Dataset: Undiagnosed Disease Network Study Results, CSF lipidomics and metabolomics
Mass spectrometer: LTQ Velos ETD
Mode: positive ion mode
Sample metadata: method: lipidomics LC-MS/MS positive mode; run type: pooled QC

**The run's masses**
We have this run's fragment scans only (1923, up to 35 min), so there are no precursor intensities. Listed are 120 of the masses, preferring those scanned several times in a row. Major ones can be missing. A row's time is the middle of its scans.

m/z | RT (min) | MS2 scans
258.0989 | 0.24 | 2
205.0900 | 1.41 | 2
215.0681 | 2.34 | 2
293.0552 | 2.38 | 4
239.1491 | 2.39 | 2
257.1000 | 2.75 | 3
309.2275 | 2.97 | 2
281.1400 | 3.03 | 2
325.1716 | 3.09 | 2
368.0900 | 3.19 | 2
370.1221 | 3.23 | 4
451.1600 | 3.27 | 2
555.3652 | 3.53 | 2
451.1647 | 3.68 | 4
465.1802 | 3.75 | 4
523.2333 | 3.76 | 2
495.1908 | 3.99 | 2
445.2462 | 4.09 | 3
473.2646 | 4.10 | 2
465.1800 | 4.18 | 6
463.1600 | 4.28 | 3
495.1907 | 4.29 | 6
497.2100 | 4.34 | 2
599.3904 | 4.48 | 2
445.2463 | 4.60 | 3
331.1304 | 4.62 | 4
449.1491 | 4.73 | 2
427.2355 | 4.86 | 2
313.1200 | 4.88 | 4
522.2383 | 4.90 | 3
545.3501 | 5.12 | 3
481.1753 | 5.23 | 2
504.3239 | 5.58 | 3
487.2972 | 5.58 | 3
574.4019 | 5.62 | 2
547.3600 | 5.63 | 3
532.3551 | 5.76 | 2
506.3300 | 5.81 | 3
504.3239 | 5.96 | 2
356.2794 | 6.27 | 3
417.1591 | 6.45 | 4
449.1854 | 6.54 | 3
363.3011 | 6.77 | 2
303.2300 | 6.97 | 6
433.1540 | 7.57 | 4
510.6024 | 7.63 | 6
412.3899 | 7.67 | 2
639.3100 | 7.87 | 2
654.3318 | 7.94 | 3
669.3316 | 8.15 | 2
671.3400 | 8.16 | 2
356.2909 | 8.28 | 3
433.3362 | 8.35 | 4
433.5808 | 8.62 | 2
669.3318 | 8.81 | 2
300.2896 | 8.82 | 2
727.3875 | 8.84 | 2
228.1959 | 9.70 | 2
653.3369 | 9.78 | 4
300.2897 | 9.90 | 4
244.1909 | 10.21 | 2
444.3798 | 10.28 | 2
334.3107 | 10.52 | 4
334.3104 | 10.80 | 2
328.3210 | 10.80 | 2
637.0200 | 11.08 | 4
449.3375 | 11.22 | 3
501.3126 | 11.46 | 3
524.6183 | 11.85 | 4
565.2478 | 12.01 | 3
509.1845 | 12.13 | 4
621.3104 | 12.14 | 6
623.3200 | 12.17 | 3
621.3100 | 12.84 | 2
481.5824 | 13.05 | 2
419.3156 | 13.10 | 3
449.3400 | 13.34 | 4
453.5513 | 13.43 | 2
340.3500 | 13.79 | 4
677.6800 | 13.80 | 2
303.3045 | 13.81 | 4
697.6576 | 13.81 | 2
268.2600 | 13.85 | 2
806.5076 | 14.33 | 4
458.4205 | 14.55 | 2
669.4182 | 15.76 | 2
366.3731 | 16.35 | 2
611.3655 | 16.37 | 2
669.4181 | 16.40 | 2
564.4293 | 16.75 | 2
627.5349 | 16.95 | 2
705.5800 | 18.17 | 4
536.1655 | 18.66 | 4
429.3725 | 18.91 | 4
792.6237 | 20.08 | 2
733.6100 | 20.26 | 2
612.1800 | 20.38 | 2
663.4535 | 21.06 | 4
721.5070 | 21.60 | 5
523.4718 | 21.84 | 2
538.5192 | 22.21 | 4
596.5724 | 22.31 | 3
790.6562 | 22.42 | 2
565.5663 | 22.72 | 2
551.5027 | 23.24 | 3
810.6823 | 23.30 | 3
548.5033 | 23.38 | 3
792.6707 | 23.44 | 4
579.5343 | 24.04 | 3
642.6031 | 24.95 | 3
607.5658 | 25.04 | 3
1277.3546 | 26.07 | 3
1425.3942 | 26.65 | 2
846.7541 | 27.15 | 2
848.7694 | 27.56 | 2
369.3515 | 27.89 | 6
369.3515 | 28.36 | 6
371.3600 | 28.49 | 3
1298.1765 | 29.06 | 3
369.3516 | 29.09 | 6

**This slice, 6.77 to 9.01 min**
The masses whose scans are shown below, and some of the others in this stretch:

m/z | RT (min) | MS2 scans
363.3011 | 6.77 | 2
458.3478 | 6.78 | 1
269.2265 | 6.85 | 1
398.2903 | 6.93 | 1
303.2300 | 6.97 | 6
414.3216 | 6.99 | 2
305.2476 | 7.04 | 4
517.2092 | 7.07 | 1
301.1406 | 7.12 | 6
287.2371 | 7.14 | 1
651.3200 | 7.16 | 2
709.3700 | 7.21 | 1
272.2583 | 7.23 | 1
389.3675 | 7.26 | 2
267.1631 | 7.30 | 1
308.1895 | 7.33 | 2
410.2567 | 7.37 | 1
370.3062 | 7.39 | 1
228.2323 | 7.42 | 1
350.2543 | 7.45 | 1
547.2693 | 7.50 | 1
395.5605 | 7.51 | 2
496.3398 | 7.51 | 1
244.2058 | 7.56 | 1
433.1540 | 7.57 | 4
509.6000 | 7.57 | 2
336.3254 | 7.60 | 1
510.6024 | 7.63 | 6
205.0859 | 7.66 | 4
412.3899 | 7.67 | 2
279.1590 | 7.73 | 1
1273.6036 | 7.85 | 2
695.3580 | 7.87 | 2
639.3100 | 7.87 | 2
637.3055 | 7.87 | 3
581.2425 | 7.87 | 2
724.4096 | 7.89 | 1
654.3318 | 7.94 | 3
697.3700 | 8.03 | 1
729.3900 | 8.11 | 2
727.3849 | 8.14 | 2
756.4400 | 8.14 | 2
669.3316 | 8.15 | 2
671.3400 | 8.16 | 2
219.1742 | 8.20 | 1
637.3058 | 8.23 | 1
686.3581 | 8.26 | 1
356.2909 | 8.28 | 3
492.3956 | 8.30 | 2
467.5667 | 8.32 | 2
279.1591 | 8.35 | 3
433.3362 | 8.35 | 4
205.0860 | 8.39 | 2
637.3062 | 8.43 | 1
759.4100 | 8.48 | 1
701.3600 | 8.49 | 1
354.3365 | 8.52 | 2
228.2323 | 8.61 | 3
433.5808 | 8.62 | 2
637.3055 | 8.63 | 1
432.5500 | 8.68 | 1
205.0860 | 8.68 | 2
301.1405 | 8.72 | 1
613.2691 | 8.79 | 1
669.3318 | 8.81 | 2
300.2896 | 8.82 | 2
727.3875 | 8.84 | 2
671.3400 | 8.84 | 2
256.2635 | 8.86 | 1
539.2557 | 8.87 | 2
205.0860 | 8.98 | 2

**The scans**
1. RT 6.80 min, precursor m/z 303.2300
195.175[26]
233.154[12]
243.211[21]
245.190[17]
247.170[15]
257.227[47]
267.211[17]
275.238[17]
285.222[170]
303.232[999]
Best ion formula, uncertain: C20H31O2+.
Peak formulas, by exact mass: 303.232 precursor; 285.222 C20H29O+ (loss of H2O); 275.238 C19H31O+ (loss of CO); 267.211 C20H27+ (loss of 2 H2O); 257.227 C19H29+ (loss of CH2O2); 247.170 C16H23O2+ (loss of C4H8); 245.190 C17H25O+ (loss of C3H6O); 243.211 C18H27+ (loss of C2H4O2); 233.154 C15H21O2+ (loss of C5H10); 195.175 C13H23O+

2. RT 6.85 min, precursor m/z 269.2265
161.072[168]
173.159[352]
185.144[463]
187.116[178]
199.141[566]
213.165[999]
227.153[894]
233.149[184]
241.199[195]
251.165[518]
Best ion formula, uncertain: C20H29+. Much of the strong signal is not assigned to this ion.

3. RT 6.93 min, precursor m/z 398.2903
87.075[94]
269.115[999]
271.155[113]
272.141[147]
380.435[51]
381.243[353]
Ion formula C22H40NO5+; adduct and structure open. A better scan would help confirm this. Much of the strong signal is not assigned to this ion.

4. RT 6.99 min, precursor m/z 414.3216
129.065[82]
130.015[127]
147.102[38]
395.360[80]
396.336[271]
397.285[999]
Best ion formula, uncertain: C23H44NO5+. A better scan would help confirm this.

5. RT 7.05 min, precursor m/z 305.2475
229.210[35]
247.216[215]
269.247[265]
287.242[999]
C20H33O2+; most likely C20H32O2 as [M+H]+. No structure assigned. Much of the strong signal is not assigned to this ion.

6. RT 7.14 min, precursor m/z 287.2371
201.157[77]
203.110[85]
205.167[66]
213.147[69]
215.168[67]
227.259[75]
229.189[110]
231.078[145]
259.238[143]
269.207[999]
Best ion formula, uncertain: C20H31O+. A better scan would help confirm this. Much of the strong signal is not assigned to this ion.

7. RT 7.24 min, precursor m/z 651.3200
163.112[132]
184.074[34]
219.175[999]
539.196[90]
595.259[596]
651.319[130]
Ranked ion formulas (unconfirmed): C28H52NaO15+ 0.49; C30H51O15+ 0.13. Mass differences fit C4H8 to 595.259. Fragments with one fitting formula: 163.112 C11H15O+.

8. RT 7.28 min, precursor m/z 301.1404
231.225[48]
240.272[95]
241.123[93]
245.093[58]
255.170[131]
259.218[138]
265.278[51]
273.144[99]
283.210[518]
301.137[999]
Best ion formula, uncertain: C16H22NaO4+. This ion alone may not settle the call.

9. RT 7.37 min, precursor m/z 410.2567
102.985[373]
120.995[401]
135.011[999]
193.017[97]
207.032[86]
Best ion formula, uncertain: C19H40NO6S+.
Peak formulas, by exact mass: 207.032 C7H11O5S+; 193.017 C6H9O5S+; 135.011 C4H7O3S+; 120.995 C3H5O3S+; 102.985 C3H3O2S+
Possible structures for C19H36O6S [M+NH4]+ (probability): CCCCCCCCCCCCOC(=O)CCS(=O)(=O)CCC(=O)OC (in silico) (0.15); other (0.85)

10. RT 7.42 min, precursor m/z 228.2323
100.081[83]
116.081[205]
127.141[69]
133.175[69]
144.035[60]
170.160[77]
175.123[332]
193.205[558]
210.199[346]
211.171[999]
Best ion formula, uncertain: C14H30NO+.

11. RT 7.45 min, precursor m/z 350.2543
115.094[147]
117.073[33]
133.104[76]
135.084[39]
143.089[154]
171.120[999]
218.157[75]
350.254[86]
Ranked ion formulas (unconfirmed): C18H40NOS2+ 0.14.

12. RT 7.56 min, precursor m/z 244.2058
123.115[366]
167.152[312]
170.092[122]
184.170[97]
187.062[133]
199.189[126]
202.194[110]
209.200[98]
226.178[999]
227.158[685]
Mass differences fit C2H2O to 202.194.

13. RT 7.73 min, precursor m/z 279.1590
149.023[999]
[M+H]+ of C16H22O4; a weak lead is Dibutyl phthalate, CCCCOC(=O)c1ccccc1C(=O)OCCCC or something close to it. Class: Benzene and substituted derivatives.
Peak formulas, by exact mass: 149.023 C8H5O3+

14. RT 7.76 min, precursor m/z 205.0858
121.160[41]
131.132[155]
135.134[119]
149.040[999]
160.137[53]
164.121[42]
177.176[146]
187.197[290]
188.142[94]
Best ion formula, uncertain: C12H13O3+. A better scan would help confirm this.

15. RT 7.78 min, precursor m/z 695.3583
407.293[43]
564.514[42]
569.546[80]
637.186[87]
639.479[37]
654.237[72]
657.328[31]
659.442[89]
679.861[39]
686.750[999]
Best ion formula, uncertain: C35H57N2O8P2+. This ion alone may not settle the call. Much of the strong signal is not assigned to this ion.

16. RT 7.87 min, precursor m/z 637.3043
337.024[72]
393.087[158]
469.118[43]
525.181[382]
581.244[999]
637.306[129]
Best ion formula, uncertain: C33H51O8P2+. This ion alone may not settle the call.
Peak formulas, by exact mass: 637.306 precursor; 581.244 C29H43O8P2+ (loss of C4H8); 525.181 C25H35O8P2+; 469.118 C21H27O8P2+; 393.087 C15H23O8P2+; 337.024 C11H15O8P2+

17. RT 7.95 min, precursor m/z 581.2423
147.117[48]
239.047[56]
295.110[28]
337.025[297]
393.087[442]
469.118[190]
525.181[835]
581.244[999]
Ranked ion formulas (unconfirmed): C23H42NaO15+ 0.33; C29H43O8P2+ 0.18. Mass differences fit C4H8 to 525.181. Fragments with one fitting formula: 147.117 C11H15+.

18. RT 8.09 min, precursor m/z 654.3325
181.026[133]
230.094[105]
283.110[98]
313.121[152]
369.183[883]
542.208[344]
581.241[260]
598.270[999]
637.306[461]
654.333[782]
Best ion formula, uncertain: C33H54NO8P2+. A better scan would help confirm this.
Peak formulas, by exact mass: 654.333 precursor; 637.306 C33H51O8P2+ (loss of NH3); 598.270 C29H46NO8P2+ (loss of C4H8); 581.241 C29H43O8P2+ (loss of C4H11N); 542.208 C25H38NO8P2+; 369.183 C19H30O5P+; 313.121 C15H22O5P+; 283.110 C14H20O4P+; 230.094 C10H17NO3P+; 181.026 C5H10O5P+

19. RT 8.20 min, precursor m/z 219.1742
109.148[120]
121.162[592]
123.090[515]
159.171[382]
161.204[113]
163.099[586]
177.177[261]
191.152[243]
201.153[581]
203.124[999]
Best ion formula, uncertain: C15H23O+. A better scan would help confirm this. Much of the strong signal is not assigned to this ion.

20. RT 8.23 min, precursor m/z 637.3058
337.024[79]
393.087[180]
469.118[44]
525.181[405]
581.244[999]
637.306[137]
Ranked ion formulas (unconfirmed): C29H49O15+ 0.72. Top candidate: [M+H]+ of C29H48O15. Assuming C29H49O15+: fragment formulas: 581.244 C25H41O15+, 525.181 C21H33O15+, 469.118 C17H25O15+, 393.087 C11H21O15+. Mass differences fit C4H8 to 581.244.

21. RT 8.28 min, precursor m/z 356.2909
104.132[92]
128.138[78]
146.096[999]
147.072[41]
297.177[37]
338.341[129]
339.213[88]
Ion formula C19H38N3O3+; adduct and structure open. A better scan would help confirm this.

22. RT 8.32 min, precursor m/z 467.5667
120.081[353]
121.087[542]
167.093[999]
Fragments with one fitting formula: 167.093 C7H11N4O+, 120.081 C8H10N+. Commonly read as 120.081 (phenylalanine immonium), though other structures fit.

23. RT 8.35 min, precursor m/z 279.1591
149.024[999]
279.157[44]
[M+H]+ of C16H22O4; a weak lead is Dibutyl phthalate, CCCCOC(=O)c1ccccc1C(=O)OCCCC or something close to it. Class: Benzene and substituted derivatives.
Peak formulas, by exact mass: 279.157 precursor; 149.024 C8H5O3+

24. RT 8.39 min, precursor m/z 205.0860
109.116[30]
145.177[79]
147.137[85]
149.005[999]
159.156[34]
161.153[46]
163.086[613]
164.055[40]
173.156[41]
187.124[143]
Best ion formula, uncertain: C12H13O3+. A better scan would help confirm this. Much of the strong signal is not assigned to this ion.

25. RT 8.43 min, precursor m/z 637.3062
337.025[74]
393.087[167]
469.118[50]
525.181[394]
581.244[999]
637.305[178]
Ranked ion formulas (unconfirmed): C29H49O15+ 0.88. Assuming C29H49O15+: fragment formulas: 581.244 C25H41O15+, 525.181 C21H33O15+, 469.118 C17H25O15+, 393.087 C11H21O15+. Mass differences fit C4H8 to 581.244.

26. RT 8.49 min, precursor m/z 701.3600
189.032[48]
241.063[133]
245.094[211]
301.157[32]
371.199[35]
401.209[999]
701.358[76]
Best ion formula, uncertain: C35H59O10P2+.
Peak formulas, by exact mass: 701.358 precursor; 401.209 C20H34O6P+; 245.094 C11H18O4P+; 241.063 C11H14O4P+; 189.032 C7H10O4P+

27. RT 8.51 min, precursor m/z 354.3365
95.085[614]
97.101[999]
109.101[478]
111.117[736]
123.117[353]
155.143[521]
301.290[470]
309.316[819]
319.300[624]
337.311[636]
Ion formula C22H44NO2+; adduct and structure open.
Peak formulas, by exact mass: 337.311 C22H41O2+ (loss of NH3); 319.300 C22H39O+ (loss of H2O + NH3); 309.316 C21H41O+ (loss of CH3NO); 301.290 C22H37+ (loss of 2 H2O + NH3); 155.143 C10H19O+; 123.117 C9H15+; 111.117 C8H15+; 109.101 C8H13+; 97.101 C7H13+; 95.085 C7H11+

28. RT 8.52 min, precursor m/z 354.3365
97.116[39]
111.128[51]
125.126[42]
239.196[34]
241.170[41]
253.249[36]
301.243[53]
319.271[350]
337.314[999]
Best ion formula, uncertain: C22H44NO2+.

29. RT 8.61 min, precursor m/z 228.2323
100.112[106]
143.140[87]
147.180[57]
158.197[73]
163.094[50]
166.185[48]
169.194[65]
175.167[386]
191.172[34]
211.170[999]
Best ion formula, uncertain: C14H30NO+. A better scan would help confirm this.

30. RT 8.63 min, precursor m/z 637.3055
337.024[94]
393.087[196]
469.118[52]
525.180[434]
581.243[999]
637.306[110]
Ranked ion formulas (unconfirmed): C27H50NaO15+ 0.44. Mass differences fit C4H8 to 581.243.

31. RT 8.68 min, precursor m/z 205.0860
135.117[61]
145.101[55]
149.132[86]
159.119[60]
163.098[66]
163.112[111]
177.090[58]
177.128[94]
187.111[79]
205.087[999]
Best ion formula, uncertain: C12H13O3+. A better scan would help confirm this.

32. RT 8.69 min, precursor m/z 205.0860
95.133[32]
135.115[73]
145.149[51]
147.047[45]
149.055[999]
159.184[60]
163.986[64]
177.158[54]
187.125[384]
Best ion formula, uncertain: C12H13O3+. A better scan would help confirm this. Much of the strong signal is not assigned to this ion.

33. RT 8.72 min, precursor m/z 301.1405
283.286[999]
Ion formula C16H22NaO4+; adduct and structure open. This ion alone may not settle the call. Much of the strong signal is not assigned to this ion.

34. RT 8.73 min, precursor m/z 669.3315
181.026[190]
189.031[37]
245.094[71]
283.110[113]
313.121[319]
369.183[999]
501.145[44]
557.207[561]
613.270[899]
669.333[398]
Ranked ion formulas (unconfirmed): C41H46N2NaO5+ 0.14. Mass differences fit C4H8 to 613.270.

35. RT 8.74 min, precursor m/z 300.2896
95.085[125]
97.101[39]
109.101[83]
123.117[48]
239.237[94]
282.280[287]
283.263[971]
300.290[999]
[M+H]+ of C18H37NO2; probably Palmitoylethanolamide, CCCCCCCCCCCCCCCC(=O)NCCO or a near isomer. Class: Organonitrogen compounds.
Peak formulas, by exact mass: 300.290 precursor; 283.263 C18H35O2+ (loss of NH3); 282.280 C18H36NO+ (loss of H2O); 239.237 C16H31O+ (loss of C2H7NO); 123.117 C9H15+; 109.101 C8H13+; 97.101 C7H13+; 95.085 C7H11+

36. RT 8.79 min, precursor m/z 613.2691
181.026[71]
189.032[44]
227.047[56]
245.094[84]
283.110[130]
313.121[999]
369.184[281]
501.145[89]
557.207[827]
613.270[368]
Ranked ion formulas (unconfirmed): C30H47O9P2+ 0.26. Mass differences fit C4H8 to 557.207.

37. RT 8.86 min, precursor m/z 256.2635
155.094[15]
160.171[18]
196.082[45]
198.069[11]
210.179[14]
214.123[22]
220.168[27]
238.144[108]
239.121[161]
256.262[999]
Best ion formula, uncertain: C16H34NO+.

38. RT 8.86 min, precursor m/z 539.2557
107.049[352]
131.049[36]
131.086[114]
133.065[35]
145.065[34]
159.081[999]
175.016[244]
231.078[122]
Ranked ion formulas (unconfirmed): C31H40O6P+ 0.49. Fragments with one fitting formula: 131.086 C10H11+, 107.049 C7H7O+.

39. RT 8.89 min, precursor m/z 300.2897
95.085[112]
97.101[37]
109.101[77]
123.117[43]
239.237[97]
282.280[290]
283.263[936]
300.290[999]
[M+H]+ of C18H37NO2; probably Palmitoylethanolamide, CCCCCCCCCCCCCCCC(=O)NCCO or a near isomer. Class: Organonitrogen compounds.
Peak formulas, by exact mass: 300.290 precursor; 283.263 C18H35O2+ (loss of NH3); 282.280 C18H36NO+ (loss of H2O); 239.237 C16H31O+ (loss of C2H7NO); 123.117 C9H15+; 109.101 C8H13+; 95.085 C7H11+

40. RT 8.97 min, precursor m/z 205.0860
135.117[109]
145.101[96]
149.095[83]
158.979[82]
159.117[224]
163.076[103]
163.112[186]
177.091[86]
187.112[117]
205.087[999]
Best ion formula, uncertain: C12H13O3+. A better scan would help confirm this.

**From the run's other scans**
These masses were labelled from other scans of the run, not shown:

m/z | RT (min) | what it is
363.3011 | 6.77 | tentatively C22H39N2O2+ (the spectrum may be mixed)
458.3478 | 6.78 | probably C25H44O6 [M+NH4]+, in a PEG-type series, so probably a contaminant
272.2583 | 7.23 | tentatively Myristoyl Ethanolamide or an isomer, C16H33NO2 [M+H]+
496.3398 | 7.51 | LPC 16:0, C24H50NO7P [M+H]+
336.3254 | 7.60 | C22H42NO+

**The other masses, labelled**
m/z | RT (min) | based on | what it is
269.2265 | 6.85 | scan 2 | tentatively C20H29+ (the spectrum may be mixed)
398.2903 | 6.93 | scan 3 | probably C22H40NO5+ (the spectrum may be mixed)
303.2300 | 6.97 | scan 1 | tentatively C20H31O2+
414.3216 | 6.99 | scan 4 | tentatively C23H44NO5+, in a PEG-type series, so probably a contaminant
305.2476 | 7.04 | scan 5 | probably C20H32O2 [M+H]+ (the spectrum may be mixed)
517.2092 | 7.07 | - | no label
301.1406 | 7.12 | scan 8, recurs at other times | tentatively C16H22NaO4+ (perhaps background, or a peak's tail)
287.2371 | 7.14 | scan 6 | tentatively C20H31O+ (the spectrum may be mixed)
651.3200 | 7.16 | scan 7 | no label
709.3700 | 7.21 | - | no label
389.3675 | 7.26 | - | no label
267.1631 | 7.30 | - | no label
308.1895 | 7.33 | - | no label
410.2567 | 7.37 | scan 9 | tentatively C19H40NO6S+
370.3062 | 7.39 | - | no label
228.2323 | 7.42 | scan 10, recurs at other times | tentatively C14H30NO+ (perhaps background, or a peak's tail)
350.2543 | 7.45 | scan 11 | no label
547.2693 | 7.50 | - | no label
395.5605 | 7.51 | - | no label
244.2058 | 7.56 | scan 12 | no label
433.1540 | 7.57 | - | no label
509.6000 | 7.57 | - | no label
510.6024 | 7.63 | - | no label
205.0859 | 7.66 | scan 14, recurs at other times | tentatively C12H13O3+ (perhaps background, or a peak's tail)
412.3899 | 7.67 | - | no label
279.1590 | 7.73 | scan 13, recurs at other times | tentatively Dibutyl phthalate or an isomer, C16H22O4 [M+H]+, usually a lab contaminant (perhaps background, or a peak's tail)
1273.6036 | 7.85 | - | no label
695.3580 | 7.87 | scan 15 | tentatively C35H57N2O8P2+ (the spectrum may be mixed)
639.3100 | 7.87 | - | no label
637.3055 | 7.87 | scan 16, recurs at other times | tentatively C33H51O8P2+ (perhaps background, or a peak's tail)
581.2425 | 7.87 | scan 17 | no label
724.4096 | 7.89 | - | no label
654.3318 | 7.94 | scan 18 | tentatively C33H54NO8P2+
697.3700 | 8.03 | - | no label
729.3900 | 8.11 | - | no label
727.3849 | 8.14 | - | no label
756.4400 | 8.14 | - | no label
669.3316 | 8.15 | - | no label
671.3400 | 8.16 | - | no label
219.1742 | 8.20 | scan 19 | tentatively C15H23O+ (the spectrum may be mixed)
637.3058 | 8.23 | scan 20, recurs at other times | no label (perhaps background, or a peak's tail)
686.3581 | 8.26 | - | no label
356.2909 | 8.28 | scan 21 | probably C19H38N3O3+
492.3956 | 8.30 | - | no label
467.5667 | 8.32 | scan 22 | no label
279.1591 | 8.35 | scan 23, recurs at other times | tentatively Dibutyl phthalate or an isomer, C16H22O4 [M+H]+, usually a lab contaminant (perhaps background, or a peak's tail)
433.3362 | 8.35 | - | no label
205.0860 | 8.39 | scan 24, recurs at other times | tentatively C12H13O3+ (the spectrum may be mixed) (perhaps background, or a peak's tail)
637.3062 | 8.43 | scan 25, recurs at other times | no label (perhaps background, or a peak's tail)
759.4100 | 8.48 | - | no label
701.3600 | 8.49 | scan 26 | tentatively C35H59O10P2+
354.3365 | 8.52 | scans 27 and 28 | C22H44NO2+
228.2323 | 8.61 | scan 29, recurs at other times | tentatively C14H30NO+ (perhaps background, or a peak's tail)
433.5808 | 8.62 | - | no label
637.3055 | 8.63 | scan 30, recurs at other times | no label (perhaps background, or a peak's tail)
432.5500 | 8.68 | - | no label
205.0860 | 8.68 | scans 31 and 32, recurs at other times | tentatively C12H13O3+ (perhaps background, or a peak's tail)
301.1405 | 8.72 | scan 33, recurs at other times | probably C16H22NaO4+ (the spectrum may be mixed) (perhaps background, or a peak's tail)
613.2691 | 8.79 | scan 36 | no label
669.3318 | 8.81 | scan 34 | no label
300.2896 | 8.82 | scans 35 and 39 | likely Palmitoylethanolamide or an isomer, C18H37NO2 [M+H]+
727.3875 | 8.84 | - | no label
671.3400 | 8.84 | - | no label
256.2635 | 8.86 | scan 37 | tentatively C16H34NO+
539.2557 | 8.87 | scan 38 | no label
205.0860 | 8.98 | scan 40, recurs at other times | tentatively C12H13O3+ (perhaps background, or a peak's tail)